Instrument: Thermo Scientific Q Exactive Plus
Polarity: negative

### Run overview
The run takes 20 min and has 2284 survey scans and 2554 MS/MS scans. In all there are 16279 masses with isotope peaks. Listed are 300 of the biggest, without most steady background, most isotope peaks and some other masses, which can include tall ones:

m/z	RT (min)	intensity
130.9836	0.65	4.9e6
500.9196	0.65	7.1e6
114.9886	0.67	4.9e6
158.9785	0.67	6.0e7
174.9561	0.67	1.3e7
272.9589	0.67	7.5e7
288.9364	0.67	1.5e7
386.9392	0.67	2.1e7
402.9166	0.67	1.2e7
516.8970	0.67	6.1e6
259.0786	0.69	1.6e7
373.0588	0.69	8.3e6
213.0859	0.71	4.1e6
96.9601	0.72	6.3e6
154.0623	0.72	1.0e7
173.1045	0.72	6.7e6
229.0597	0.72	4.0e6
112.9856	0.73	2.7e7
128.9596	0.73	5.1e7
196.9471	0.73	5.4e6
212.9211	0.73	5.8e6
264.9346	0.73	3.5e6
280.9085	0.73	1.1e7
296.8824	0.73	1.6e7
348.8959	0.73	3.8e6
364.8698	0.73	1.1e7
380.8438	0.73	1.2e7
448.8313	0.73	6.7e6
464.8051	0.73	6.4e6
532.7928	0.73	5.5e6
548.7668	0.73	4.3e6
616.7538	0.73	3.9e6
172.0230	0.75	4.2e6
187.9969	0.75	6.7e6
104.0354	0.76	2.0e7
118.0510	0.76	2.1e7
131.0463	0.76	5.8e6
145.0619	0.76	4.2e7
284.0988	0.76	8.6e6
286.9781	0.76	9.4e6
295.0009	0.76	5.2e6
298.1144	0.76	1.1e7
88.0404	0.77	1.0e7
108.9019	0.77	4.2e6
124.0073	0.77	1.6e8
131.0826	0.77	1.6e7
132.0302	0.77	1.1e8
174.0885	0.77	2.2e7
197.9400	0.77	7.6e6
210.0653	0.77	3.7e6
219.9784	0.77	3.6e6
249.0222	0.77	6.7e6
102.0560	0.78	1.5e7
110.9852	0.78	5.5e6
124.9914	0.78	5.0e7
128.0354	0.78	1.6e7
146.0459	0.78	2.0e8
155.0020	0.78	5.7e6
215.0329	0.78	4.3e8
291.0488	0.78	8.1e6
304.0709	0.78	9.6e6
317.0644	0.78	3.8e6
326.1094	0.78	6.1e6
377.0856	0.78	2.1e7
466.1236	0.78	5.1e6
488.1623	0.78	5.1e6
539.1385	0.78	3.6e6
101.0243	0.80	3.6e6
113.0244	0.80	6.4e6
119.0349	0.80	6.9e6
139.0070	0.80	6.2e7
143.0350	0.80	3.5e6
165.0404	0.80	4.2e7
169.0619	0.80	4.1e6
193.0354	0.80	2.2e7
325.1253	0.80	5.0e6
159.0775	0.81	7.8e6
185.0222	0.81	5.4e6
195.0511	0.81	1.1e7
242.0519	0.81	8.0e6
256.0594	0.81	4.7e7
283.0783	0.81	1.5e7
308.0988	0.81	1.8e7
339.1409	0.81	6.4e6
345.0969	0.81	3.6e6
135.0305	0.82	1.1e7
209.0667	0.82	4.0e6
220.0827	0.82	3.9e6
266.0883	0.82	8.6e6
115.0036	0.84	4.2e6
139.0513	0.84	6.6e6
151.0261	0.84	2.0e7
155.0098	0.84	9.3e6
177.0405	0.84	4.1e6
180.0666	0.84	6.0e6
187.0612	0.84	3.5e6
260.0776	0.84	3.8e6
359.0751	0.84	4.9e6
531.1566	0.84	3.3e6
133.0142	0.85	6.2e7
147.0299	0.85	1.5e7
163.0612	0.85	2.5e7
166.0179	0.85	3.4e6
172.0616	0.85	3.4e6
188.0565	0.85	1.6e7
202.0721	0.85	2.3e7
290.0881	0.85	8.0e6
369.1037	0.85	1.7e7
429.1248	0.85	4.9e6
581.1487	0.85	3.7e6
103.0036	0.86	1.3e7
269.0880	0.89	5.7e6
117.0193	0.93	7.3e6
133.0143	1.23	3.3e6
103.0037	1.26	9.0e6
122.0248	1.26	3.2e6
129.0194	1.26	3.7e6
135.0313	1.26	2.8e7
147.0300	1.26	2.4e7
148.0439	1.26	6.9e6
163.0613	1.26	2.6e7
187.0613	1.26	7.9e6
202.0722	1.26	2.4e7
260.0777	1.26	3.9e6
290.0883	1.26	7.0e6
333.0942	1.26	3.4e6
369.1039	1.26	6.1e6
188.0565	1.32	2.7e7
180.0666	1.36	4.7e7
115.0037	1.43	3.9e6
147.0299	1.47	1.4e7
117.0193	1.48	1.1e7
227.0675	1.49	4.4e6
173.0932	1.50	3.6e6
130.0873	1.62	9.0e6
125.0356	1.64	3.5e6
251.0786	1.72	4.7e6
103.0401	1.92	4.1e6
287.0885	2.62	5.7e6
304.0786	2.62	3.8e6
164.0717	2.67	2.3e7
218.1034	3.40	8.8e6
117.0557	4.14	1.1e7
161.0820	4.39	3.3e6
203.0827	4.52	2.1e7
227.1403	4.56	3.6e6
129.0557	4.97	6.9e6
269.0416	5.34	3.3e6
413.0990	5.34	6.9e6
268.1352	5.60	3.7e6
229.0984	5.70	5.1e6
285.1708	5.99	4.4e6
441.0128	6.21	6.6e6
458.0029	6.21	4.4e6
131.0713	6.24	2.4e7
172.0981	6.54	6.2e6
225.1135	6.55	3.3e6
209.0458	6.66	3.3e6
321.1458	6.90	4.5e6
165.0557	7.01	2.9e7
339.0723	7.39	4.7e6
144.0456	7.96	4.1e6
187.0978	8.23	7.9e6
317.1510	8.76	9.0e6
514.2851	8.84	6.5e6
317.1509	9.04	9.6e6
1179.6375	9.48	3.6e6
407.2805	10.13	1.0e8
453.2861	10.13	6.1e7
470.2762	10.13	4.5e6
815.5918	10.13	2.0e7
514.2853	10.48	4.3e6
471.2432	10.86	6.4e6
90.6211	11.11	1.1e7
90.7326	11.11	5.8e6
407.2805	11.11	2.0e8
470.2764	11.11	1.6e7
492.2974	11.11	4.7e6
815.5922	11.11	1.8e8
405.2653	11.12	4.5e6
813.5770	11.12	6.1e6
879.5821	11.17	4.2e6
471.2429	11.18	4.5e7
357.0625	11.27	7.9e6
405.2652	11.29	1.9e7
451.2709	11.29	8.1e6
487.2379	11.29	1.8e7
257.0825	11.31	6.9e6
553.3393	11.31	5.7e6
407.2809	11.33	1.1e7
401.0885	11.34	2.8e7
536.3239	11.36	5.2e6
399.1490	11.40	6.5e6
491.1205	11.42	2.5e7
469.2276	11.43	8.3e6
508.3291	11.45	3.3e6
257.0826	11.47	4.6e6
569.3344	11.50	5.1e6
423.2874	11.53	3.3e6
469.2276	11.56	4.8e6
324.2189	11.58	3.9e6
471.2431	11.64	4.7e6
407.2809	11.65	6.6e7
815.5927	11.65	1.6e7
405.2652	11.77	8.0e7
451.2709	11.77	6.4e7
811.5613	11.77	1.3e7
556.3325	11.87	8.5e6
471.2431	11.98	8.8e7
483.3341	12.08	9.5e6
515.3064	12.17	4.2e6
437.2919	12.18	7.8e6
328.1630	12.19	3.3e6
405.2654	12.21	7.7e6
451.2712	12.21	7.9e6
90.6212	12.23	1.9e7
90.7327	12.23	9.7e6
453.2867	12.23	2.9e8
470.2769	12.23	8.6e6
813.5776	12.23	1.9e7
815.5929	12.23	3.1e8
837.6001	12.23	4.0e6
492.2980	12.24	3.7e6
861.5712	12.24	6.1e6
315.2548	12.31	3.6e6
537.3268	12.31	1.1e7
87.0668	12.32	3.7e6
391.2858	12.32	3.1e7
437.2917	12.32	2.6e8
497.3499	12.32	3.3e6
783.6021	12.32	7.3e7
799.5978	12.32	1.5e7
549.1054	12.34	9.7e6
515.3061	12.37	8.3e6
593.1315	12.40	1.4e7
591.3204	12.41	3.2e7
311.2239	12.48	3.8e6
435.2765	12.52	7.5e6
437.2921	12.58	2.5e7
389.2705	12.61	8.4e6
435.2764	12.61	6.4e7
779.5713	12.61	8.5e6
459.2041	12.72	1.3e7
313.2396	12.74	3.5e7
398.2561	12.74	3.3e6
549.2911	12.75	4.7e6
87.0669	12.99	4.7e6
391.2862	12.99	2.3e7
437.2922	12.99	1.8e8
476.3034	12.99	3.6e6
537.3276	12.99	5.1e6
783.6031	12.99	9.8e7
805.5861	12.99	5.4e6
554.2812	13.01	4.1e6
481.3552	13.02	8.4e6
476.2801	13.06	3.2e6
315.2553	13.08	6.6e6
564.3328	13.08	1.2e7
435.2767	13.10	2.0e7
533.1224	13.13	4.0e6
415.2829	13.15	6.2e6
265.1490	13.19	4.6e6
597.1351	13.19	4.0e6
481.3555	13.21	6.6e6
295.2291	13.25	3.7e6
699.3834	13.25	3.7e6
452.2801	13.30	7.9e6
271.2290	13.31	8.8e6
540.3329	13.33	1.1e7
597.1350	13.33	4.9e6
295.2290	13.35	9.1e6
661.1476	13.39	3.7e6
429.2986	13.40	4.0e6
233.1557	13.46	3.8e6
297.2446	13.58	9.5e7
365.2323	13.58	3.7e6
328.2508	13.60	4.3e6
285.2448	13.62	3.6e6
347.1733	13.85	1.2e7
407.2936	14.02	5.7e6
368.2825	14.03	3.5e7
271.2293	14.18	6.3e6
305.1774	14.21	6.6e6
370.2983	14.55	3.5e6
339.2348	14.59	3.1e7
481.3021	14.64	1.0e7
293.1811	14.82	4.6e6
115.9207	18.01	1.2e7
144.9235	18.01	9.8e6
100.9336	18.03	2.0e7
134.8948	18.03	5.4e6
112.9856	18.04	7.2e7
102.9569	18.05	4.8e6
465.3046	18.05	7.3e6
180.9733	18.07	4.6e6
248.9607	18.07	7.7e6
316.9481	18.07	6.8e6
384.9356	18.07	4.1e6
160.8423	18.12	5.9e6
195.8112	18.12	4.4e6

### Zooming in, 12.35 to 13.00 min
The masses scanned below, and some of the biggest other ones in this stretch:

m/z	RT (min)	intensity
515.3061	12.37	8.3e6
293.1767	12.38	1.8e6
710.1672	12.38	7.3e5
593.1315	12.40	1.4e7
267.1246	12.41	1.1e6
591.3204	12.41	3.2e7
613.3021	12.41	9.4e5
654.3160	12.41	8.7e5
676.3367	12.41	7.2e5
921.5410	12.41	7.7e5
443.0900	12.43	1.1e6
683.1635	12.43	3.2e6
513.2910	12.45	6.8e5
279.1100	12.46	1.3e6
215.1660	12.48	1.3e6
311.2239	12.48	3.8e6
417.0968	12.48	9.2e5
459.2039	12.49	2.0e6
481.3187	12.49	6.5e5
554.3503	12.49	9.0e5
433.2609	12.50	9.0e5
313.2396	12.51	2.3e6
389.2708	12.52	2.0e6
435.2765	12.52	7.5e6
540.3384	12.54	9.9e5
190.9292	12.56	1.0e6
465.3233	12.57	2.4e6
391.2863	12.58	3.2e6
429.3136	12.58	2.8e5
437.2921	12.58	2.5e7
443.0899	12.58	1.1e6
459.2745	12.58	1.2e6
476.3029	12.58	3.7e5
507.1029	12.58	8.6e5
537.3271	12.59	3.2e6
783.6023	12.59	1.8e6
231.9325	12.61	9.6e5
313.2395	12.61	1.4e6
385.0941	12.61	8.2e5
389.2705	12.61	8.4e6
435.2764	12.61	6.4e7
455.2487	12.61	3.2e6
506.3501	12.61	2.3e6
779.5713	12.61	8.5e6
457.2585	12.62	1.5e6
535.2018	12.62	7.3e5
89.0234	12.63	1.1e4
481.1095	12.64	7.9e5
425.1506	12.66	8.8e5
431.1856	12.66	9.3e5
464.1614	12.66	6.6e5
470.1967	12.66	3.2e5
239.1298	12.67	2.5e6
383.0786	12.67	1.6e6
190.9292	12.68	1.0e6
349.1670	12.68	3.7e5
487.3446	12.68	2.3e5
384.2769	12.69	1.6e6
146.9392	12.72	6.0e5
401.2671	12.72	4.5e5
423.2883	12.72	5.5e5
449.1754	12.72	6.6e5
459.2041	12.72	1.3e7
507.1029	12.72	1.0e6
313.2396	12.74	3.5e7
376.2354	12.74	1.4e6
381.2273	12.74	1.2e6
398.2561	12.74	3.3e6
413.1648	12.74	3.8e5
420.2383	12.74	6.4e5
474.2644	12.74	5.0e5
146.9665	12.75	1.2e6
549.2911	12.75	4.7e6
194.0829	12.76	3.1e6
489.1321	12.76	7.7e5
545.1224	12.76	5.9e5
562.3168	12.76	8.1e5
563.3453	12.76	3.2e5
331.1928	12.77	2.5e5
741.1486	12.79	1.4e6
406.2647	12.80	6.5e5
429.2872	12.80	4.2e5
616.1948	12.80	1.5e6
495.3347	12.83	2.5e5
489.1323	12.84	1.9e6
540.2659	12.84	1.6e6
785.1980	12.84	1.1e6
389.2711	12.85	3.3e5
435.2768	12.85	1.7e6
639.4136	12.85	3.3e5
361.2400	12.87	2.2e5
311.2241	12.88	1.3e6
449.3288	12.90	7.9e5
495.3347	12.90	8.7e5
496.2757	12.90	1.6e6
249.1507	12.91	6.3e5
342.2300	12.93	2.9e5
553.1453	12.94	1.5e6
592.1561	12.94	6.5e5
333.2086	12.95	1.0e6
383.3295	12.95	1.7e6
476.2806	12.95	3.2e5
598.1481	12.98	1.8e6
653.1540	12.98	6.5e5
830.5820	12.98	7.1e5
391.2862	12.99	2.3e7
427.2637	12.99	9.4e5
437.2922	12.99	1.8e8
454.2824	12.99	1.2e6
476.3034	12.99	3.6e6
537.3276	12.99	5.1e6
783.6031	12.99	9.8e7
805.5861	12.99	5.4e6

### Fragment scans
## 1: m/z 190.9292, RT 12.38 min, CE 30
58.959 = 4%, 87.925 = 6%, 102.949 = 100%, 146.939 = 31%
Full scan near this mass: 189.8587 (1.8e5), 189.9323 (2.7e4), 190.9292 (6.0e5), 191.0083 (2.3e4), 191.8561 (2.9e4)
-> Likely inorganic or metal-containing ion.

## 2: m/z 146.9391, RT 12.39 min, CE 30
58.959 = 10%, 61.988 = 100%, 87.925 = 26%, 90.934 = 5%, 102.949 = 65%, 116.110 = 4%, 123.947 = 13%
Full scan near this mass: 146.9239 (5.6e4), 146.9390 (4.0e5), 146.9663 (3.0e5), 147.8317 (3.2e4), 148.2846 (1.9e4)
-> Likely inorganic or metal-containing ion.

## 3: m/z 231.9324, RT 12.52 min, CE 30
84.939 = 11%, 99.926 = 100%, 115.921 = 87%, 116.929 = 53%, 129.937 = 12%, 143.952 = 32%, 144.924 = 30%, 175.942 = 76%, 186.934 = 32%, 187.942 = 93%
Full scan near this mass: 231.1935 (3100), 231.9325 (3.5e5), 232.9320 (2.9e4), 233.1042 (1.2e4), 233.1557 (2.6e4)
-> Likely inorganic or metal-containing ion.

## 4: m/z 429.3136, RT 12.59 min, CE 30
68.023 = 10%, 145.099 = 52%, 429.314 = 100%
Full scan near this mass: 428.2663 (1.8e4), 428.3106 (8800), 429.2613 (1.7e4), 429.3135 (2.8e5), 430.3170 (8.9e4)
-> Ranked ion formulas (unconfirmed): C26H41N2O3- 0.15.

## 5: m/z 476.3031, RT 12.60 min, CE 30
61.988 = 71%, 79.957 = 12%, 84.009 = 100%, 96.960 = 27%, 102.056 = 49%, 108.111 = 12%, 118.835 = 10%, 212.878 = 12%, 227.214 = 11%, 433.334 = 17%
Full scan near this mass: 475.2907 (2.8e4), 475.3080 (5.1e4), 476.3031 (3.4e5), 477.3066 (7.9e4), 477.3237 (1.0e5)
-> Ion formula probably C27H42NO6-. This ion alone may not settle the call.
Annotated peaks:
  102.056: C4H8NO2-
  84.009: C3H2NO2-

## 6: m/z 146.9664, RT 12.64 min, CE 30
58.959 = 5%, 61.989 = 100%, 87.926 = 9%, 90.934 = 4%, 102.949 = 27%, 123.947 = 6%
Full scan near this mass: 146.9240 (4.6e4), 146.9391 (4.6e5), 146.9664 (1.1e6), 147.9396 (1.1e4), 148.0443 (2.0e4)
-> Likely inorganic or metal-containing ion. This scan alone may not settle the call.

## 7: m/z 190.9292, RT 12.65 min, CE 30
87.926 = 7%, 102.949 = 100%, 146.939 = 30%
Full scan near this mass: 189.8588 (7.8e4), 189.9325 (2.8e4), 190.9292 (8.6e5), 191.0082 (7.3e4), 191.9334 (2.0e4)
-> Likely inorganic or metal-containing ion.

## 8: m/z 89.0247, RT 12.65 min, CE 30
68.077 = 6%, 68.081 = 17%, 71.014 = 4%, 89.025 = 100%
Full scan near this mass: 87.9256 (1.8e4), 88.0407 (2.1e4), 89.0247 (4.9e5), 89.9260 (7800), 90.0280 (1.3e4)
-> Ion C3H5O3-, likely [M-H]- of C3H6O3; structure open.

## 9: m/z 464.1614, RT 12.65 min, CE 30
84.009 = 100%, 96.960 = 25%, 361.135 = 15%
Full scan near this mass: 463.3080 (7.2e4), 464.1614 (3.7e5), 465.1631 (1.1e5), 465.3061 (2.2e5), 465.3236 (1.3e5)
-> Unknown.

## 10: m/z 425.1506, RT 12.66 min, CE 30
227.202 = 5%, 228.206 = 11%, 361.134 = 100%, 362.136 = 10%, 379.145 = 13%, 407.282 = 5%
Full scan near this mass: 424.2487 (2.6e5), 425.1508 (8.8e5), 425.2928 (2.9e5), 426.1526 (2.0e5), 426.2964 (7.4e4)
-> Precursor loses CH2O2 to 379.145, CH2O2 + H2O to 361.134. Ranked ion formulas (unconfirmed): C18H25N4O6S- 0.45.

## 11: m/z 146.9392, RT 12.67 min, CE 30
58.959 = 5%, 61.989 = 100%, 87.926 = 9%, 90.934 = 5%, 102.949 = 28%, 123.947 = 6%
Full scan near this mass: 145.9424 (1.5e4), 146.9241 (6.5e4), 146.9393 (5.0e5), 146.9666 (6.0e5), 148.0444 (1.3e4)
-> Likely inorganic or metal-containing ion. The spectrum may be mixed.

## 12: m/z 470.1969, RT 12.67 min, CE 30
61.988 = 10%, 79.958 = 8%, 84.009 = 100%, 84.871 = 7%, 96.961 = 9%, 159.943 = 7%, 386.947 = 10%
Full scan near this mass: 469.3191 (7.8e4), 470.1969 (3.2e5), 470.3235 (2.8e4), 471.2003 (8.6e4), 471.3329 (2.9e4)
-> Ranked ion formulas (unconfirmed): C21H32N3O7S- 0.18.

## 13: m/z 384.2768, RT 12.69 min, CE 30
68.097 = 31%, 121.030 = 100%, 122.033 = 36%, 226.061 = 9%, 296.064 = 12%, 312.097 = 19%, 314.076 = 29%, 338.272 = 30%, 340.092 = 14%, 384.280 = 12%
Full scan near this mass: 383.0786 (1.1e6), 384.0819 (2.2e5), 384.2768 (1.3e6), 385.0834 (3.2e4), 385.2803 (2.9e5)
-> Ion formula probably C21H38NO5-.

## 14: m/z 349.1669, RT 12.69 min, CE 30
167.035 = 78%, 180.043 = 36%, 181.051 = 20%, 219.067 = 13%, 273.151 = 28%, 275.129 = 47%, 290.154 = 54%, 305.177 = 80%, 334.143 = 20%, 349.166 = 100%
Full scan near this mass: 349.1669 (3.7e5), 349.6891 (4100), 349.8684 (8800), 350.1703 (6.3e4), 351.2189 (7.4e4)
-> Composition C19H25O6-; not identified further. Class: Prenol lipids.
Annotated peaks:
  349.166: precursor
  334.143: C18H22O6-•
  305.177: C18H25O4- loss of CO2
  290.154: C17H22O4-•
  275.129: C16H19O4- loss of C3H6O2
  181.051: C9H9O4- loss of C10H16O2
  180.043: C9H8O4-•
  167.035: C8H7O4- loss of C11H18O2

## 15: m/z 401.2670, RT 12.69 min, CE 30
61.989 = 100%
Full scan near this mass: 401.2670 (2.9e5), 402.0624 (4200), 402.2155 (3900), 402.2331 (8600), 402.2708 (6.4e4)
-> Ion formula probably C20H37N2O6-.

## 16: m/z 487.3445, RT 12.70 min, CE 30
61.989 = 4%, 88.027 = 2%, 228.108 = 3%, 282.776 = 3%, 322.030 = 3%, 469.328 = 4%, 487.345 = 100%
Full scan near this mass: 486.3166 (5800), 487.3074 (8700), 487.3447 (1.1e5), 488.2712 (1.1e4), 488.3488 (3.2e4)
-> Composition C30H47O5-; not identified further. This scan alone may not settle the call.

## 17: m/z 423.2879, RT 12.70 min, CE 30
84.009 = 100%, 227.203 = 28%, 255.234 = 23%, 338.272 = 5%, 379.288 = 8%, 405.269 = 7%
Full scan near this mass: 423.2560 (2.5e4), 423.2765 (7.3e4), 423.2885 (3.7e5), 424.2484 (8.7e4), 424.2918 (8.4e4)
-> Ranked ion formulas (unconfirmed): C23H39N2O5- 0.08.

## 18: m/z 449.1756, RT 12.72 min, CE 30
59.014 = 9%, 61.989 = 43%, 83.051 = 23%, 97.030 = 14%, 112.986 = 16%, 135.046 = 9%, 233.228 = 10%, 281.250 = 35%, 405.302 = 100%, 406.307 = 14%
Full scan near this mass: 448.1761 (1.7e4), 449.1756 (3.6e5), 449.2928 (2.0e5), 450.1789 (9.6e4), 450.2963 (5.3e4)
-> No annotation.

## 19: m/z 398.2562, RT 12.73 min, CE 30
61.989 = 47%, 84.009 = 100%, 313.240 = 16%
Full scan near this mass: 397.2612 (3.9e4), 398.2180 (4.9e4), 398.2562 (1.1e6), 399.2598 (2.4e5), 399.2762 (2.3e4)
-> Ranked ion formulas (unconfirmed): C21H36NO6- 0.70.

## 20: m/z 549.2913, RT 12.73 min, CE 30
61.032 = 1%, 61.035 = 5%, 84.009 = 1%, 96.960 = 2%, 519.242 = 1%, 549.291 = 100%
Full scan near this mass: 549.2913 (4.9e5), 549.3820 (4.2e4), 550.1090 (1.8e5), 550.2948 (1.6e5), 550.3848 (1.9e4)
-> Ion formula probably C30H45O7S-.

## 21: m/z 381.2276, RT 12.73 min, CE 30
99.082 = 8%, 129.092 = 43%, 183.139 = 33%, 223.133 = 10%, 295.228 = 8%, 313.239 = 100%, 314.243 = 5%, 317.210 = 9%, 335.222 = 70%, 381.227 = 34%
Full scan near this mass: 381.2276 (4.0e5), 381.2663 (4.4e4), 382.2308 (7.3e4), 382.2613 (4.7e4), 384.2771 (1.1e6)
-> Ion formula probably C19H34NaO6-. This ion alone may not settle the call.
Annotated peaks:
  381.227: precursor
  335.222: C18H32NaO4- loss of CH2O2
  317.210: C18H30NaO3- loss of CH2O2 + H2O
  313.239: C18H33O4- loss of CHNaO2
  295.228: C18H31O3- loss of CH3NaO3
  183.139: C11H19O2- loss of C8H15NaO4
  129.092: C7H13O2-
  99.082: C6H11O-

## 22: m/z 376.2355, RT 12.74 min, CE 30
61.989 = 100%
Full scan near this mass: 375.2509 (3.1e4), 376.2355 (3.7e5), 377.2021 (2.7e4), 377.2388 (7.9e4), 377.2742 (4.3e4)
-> Composition C18H34NO7-; not identified further. This scan alone may not settle the call.

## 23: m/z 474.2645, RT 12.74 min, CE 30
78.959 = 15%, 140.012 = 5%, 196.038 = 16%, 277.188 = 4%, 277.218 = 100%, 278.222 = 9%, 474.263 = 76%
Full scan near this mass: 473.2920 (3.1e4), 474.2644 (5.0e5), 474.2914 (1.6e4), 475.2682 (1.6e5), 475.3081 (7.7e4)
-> LPE 18:3, C23H42NO7P, [M-H]-; lysophosphatidylethanolamine by its class-specific fragments.
Annotated peaks:
  474.263: precursor
  277.218: C18H29O2- loss of C5H12NO5P
  196.038: C5H11NO5P-
  140.012: C2H7NO4P-
  78.959: O3P-

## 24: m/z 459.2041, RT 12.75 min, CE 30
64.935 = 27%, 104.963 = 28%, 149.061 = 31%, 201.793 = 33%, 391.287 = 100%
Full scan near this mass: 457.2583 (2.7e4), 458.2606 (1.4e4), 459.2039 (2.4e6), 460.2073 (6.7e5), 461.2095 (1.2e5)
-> Ion formula probably C25H31O8-. This scan alone may not settle the call.

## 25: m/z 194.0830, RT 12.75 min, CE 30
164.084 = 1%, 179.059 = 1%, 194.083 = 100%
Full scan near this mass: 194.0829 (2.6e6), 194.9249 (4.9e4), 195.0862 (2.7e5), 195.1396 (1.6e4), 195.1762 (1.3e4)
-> Ion C10H12NO3-, likely [M-H]- of C10H13NO3; structure open.
Annotated peaks:
  194.083: precursor
  179.059: C9H9NO3-•

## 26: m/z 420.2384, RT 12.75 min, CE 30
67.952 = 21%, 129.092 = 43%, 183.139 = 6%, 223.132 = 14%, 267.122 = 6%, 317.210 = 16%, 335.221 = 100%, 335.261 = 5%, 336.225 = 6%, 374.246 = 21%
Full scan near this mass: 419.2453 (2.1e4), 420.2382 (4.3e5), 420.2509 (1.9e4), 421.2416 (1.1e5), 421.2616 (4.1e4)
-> No annotation.

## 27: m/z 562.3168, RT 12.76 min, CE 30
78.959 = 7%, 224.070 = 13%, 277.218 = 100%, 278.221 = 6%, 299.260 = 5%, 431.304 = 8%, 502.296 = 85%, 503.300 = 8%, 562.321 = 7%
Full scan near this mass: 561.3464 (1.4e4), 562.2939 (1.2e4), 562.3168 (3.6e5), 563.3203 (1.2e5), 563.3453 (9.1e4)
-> Lipid: LPC 18:3 (C26H48NO7P, [M+HCOO]-).
Annotated peaks:
  562.321: precursor
  502.296: C25H45NO7P- loss of C2H4O2
  299.260: C18H35O3-
  277.218: C18H29O2-
  224.070: C7H15NO5P-
  78.959: O3P-

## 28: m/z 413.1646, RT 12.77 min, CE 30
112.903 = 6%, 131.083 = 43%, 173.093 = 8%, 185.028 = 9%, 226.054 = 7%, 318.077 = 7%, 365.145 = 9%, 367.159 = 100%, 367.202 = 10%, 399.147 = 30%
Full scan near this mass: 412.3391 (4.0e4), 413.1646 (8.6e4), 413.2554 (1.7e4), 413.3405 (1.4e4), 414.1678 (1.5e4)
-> Ion formula probably C20H29O7S-.
Annotated peaks:
  399.147: C19H27O7S- loss of CH2
  367.159: C19H27O5S- loss of CH2O2
  185.028: C8H9O3S-

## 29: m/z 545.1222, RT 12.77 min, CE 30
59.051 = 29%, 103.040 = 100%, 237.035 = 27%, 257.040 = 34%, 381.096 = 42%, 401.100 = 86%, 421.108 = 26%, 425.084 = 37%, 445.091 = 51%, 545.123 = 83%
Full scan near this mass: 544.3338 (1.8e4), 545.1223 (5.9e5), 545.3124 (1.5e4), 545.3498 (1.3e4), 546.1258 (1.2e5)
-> Unknown.

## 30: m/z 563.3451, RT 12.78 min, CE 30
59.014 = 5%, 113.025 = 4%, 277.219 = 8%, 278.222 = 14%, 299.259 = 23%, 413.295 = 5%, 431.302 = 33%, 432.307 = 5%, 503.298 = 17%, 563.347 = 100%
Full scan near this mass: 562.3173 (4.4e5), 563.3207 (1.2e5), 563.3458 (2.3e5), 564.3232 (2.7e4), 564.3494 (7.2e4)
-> Precursor loses C5H8O4 to 431.302. Ranked ion formulas (unconfirmed): C29H47N4O7- 0.25.

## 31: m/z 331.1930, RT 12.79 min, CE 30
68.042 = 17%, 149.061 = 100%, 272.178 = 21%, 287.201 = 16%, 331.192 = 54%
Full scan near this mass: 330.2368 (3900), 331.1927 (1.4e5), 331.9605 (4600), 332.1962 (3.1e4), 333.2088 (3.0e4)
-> Ion C20H27O4-, likely [M-H]- of C20H28O4; structure open.
Possible structures for C20H28O4 [M-H]- (probability):
  39% 7'-carboxy-gamma-tocotrienol, CC(=CCCC1(C)CCc2cc(O)c(C)c(C)c2O1)CCC(=O)O
  20% CCOC(=O)C(C)=CCCC1(C)CCc2cc(O)c(C)c(C)c2O1
  4% CC(C)=CCc1c(O)c(C)c(C)c2c1CCC(C)(CCC(=O)O)O2
  37% none of these
Annotated peaks:
  331.192: precursor
  287.201: C19H27O2- loss of CO2
  272.178: C18H24O2-•
  149.061: C9H9O2- loss of C11H18O2

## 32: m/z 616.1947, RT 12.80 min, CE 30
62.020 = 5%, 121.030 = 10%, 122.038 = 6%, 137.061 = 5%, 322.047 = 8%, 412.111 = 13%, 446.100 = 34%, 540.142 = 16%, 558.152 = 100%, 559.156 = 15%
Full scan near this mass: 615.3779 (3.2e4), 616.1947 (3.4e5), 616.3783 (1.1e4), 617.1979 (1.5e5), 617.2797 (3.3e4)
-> Ion formula probably C31H28F2N7O3S-.
Annotated peaks:
  558.152: C28H22F2N7O2S- loss of C3H6O
  540.142: C28H20F2N7OS- loss of C3H8O2

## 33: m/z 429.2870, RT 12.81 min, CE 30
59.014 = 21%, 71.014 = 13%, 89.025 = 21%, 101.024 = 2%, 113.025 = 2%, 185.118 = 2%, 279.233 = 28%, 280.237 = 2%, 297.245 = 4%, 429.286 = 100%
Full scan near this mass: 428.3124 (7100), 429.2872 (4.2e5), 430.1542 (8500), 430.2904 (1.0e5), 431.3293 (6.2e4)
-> Ion formula probably C23H41O7-.
Possible structures for C23H42O7 [M-H]- (probability):
  29% CCCCCC=CCC=CCCCCCCCC(=O)OC(O)C(O)C(O)C(O)CO
  71% none of these
Annotated peaks:
  429.286: precursor
  279.233: C18H31O2- loss of C5H10O5
  185.118: C10H17O3-
  113.025: C5H5O3-
  101.024: C4H5O3-
  89.025: C3H5O3-
  71.014: C3H3O2-
  59.014: C2H3O2-

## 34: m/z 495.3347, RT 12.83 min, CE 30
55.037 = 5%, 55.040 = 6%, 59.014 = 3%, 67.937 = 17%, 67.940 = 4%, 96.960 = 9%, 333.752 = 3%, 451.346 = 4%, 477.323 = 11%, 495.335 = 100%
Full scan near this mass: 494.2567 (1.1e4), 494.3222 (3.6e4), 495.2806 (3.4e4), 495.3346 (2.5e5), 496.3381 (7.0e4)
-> Ion formula probably C28H47O7-. This scan alone may not settle the call.

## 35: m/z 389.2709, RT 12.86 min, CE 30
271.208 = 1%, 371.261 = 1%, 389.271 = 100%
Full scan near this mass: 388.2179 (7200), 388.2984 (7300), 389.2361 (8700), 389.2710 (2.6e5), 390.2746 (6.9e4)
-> Composition C24H37O4-; not identified further. Class: Steroids and steroid derivatives. This scan alone may not settle the call.
Annotated peaks:
  389.271: precursor
  371.261: C24H35O3- loss of H2O
  271.208: C19H27O- loss of C5H10O3

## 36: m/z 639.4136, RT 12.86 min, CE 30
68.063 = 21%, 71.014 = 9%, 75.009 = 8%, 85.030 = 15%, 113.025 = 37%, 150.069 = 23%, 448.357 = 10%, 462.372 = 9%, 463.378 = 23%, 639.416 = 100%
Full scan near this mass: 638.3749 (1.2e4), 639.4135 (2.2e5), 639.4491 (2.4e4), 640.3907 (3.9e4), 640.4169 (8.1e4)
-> Ranked ion formulas (unconfirmed): C36H55N4O6- 0.13.

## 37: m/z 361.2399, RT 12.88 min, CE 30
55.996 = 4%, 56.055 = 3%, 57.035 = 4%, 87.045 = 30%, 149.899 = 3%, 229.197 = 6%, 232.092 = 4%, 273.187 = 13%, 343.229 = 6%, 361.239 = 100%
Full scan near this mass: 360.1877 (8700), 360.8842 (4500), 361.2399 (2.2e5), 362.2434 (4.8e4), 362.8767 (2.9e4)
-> Composition C22H33O4-; not identified further. This scan alone may not settle the call.

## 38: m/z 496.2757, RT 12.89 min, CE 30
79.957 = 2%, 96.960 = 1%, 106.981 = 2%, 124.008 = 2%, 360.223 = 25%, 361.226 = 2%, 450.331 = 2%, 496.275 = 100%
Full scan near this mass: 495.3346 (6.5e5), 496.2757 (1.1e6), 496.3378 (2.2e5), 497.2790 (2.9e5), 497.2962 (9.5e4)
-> Ion formula probably C26H42NO6S-.
Annotated peaks:
  496.275: precursor
  360.223: C18H34NO4S- loss of C8H8O2
  124.008: C2H6NO3S-
  106.981: C2H3O3S-
  96.960: HO4S-

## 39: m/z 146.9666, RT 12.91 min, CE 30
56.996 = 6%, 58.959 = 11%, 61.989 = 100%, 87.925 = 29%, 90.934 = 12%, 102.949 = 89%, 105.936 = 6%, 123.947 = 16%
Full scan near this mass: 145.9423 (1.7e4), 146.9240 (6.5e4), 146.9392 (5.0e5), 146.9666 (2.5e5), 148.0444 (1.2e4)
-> Likely inorganic or metal-containing ion. The spectrum may be mixed.

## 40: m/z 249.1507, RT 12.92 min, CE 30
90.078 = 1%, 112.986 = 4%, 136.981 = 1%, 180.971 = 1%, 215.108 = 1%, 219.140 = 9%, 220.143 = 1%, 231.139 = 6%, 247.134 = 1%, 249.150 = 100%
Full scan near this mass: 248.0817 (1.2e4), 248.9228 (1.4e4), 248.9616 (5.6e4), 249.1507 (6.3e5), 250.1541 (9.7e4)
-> Ion formula probably C15H21O3-.
Annotated peaks:
  249.150: precursor
  231.139: C15H19O2- loss of H2O
  219.140: C14H19O2- loss of CH2O
  215.108: C14H15O2-

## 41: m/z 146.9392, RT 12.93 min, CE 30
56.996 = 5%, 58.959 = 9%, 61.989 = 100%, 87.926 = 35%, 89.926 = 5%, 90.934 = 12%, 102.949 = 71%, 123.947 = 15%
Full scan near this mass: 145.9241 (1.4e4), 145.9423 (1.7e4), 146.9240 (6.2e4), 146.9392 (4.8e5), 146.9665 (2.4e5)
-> Likely inorganic or metal-containing ion.

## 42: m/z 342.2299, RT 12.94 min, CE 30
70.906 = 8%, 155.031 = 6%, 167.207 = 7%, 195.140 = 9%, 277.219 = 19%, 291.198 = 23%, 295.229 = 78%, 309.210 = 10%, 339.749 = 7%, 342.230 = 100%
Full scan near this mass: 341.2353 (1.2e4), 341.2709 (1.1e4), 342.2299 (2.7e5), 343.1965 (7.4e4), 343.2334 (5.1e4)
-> Ranked ion formulas (unconfirmed): C18H32NO5- 0.38.

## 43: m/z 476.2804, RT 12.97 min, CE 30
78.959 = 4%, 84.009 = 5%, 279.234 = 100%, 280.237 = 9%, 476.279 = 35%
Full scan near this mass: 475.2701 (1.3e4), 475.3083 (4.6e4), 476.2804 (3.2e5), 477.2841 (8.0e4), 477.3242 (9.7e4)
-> Level 3: LPE 18:2 | C23H44NO7P | [M-H]-.
Annotated peaks:
  476.279: precursor
  279.234: C18H31O2- loss of C5H12NO5P
  84.009: C3H2NO2-
  78.959: O3P-

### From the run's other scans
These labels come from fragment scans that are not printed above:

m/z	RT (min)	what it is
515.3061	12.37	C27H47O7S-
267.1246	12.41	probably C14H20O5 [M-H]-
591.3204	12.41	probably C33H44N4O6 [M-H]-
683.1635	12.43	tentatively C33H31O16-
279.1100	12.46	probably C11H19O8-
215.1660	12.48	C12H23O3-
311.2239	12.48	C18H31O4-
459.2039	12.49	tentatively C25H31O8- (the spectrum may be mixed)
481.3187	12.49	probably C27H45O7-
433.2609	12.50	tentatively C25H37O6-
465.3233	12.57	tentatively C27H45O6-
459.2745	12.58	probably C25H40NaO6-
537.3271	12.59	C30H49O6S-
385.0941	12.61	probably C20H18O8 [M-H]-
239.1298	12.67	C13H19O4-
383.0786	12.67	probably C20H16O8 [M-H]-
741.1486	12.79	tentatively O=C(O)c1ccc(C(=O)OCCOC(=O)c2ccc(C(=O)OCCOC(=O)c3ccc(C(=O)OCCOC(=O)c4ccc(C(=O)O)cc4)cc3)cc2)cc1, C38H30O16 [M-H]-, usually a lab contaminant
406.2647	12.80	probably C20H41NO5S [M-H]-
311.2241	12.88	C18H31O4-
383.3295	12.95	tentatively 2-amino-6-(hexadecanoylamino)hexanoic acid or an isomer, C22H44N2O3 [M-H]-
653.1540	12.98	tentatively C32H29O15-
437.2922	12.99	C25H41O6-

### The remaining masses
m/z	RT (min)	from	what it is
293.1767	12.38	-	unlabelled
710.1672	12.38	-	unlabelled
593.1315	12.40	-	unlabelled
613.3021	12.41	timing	probably [M+Na-2H]- of the molecule that gives 591.3204 (C33H44N4O6)
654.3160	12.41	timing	probably [M+NO3]- of the molecule that gives 591.3204 (C33H44N4O6)
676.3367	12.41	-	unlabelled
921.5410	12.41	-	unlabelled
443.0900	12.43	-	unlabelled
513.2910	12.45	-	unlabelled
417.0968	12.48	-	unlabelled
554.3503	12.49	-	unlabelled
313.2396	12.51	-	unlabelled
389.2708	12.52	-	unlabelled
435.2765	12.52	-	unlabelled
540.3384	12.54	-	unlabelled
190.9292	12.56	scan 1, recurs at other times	probably an inorganic or metal-containing ion (perhaps background, or a peak's tail)
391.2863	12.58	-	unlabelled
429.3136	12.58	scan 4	unlabelled
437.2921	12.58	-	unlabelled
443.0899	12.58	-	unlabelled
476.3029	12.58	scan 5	tentatively C27H42NO6-
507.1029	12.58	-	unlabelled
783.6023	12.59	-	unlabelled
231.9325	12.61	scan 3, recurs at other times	probably an inorganic or metal-containing ion (perhaps background, or a peak's tail)
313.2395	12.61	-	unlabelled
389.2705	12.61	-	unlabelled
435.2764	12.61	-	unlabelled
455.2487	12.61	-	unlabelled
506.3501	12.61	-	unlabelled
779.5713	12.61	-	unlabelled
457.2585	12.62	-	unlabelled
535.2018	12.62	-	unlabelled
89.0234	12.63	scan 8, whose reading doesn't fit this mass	unlabelled
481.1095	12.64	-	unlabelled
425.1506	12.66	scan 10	unlabelled
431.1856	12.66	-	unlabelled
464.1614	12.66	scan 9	unlabelled
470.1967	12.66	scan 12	unlabelled
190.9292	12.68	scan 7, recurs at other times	probably an inorganic or metal-containing ion (perhaps background, or a peak's tail)
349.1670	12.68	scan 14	C19H25O6-
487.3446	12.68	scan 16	probably C30H47O5-
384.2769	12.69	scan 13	tentatively C21H38NO5-
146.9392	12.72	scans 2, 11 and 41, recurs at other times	probably an inorganic or metal-containing ion (perhaps background, or a peak's tail)
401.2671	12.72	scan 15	tentatively C20H37N2O6-
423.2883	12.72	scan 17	unlabelled
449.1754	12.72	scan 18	unlabelled
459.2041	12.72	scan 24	tentatively C25H31O8-
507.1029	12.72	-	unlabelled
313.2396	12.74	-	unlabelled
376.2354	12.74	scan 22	probably C18H34NO7-
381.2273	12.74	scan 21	tentatively C19H34NaO6-
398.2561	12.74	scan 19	unlabelled
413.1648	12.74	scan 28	tentatively C20H29O7S-
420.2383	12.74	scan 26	unlabelled
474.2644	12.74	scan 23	LPE 18:3, C23H42NO7P [M-H]-
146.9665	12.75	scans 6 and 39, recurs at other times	probably an inorganic or metal-containing ion (perhaps background, or a peak's tail)
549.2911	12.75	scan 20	tentatively C30H45O7S-
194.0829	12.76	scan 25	probably C10H13NO3 [M-H]-
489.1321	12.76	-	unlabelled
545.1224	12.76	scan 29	unlabelled
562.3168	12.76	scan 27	LPC 18:3, C26H48NO7P [M+HCOO]-
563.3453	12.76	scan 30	unlabelled
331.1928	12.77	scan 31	probably C20H28O4 [M-H]-
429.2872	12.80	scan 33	tentatively C23H41O7-
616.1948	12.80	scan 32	tentatively C31H28F2N7O3S-
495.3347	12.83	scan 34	tentatively C28H47O7-
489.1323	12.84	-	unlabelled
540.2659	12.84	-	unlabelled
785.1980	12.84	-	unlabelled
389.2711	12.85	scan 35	probably C24H37O4-
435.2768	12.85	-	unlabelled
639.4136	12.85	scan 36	unlabelled
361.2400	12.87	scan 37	probably C22H33O4-
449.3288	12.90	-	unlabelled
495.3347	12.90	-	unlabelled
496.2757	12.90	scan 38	tentatively C26H42NO6S-
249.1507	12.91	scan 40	tentatively C15H21O3-
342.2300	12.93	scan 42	unlabelled
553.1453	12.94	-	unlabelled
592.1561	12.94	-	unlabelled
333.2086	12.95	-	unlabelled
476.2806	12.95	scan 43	LPE 18:2, C23H44NO7P [M-H]-
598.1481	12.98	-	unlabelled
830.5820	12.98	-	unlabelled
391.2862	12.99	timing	probably [M-H]- of the molecule that gives 437.2922 (C24H40O4)
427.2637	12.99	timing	probably [M+Cl]- of the molecule that gives 437.2922 (C24H40O4)
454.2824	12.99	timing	probably [M+NO3]- of the molecule that gives 437.2922 (C24H40O4)
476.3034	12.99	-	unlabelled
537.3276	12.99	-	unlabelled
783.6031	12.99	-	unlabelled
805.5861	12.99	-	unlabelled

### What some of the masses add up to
- At 12.41 min, 3 masses probably come from one molecule, C33H44N4O6: 591.3204 [M-H]-, 654.3160 [M+NO3]- and 613.3021 [M+Na-2H]-.
- At 12.99 min, 4 masses probably come from one molecule, C24H40O4: 437.2922 [M+HCOO]-, 391.2862 [M-H]-, 427.2637 [M+Cl]- and 454.2824 [M+NO3]-.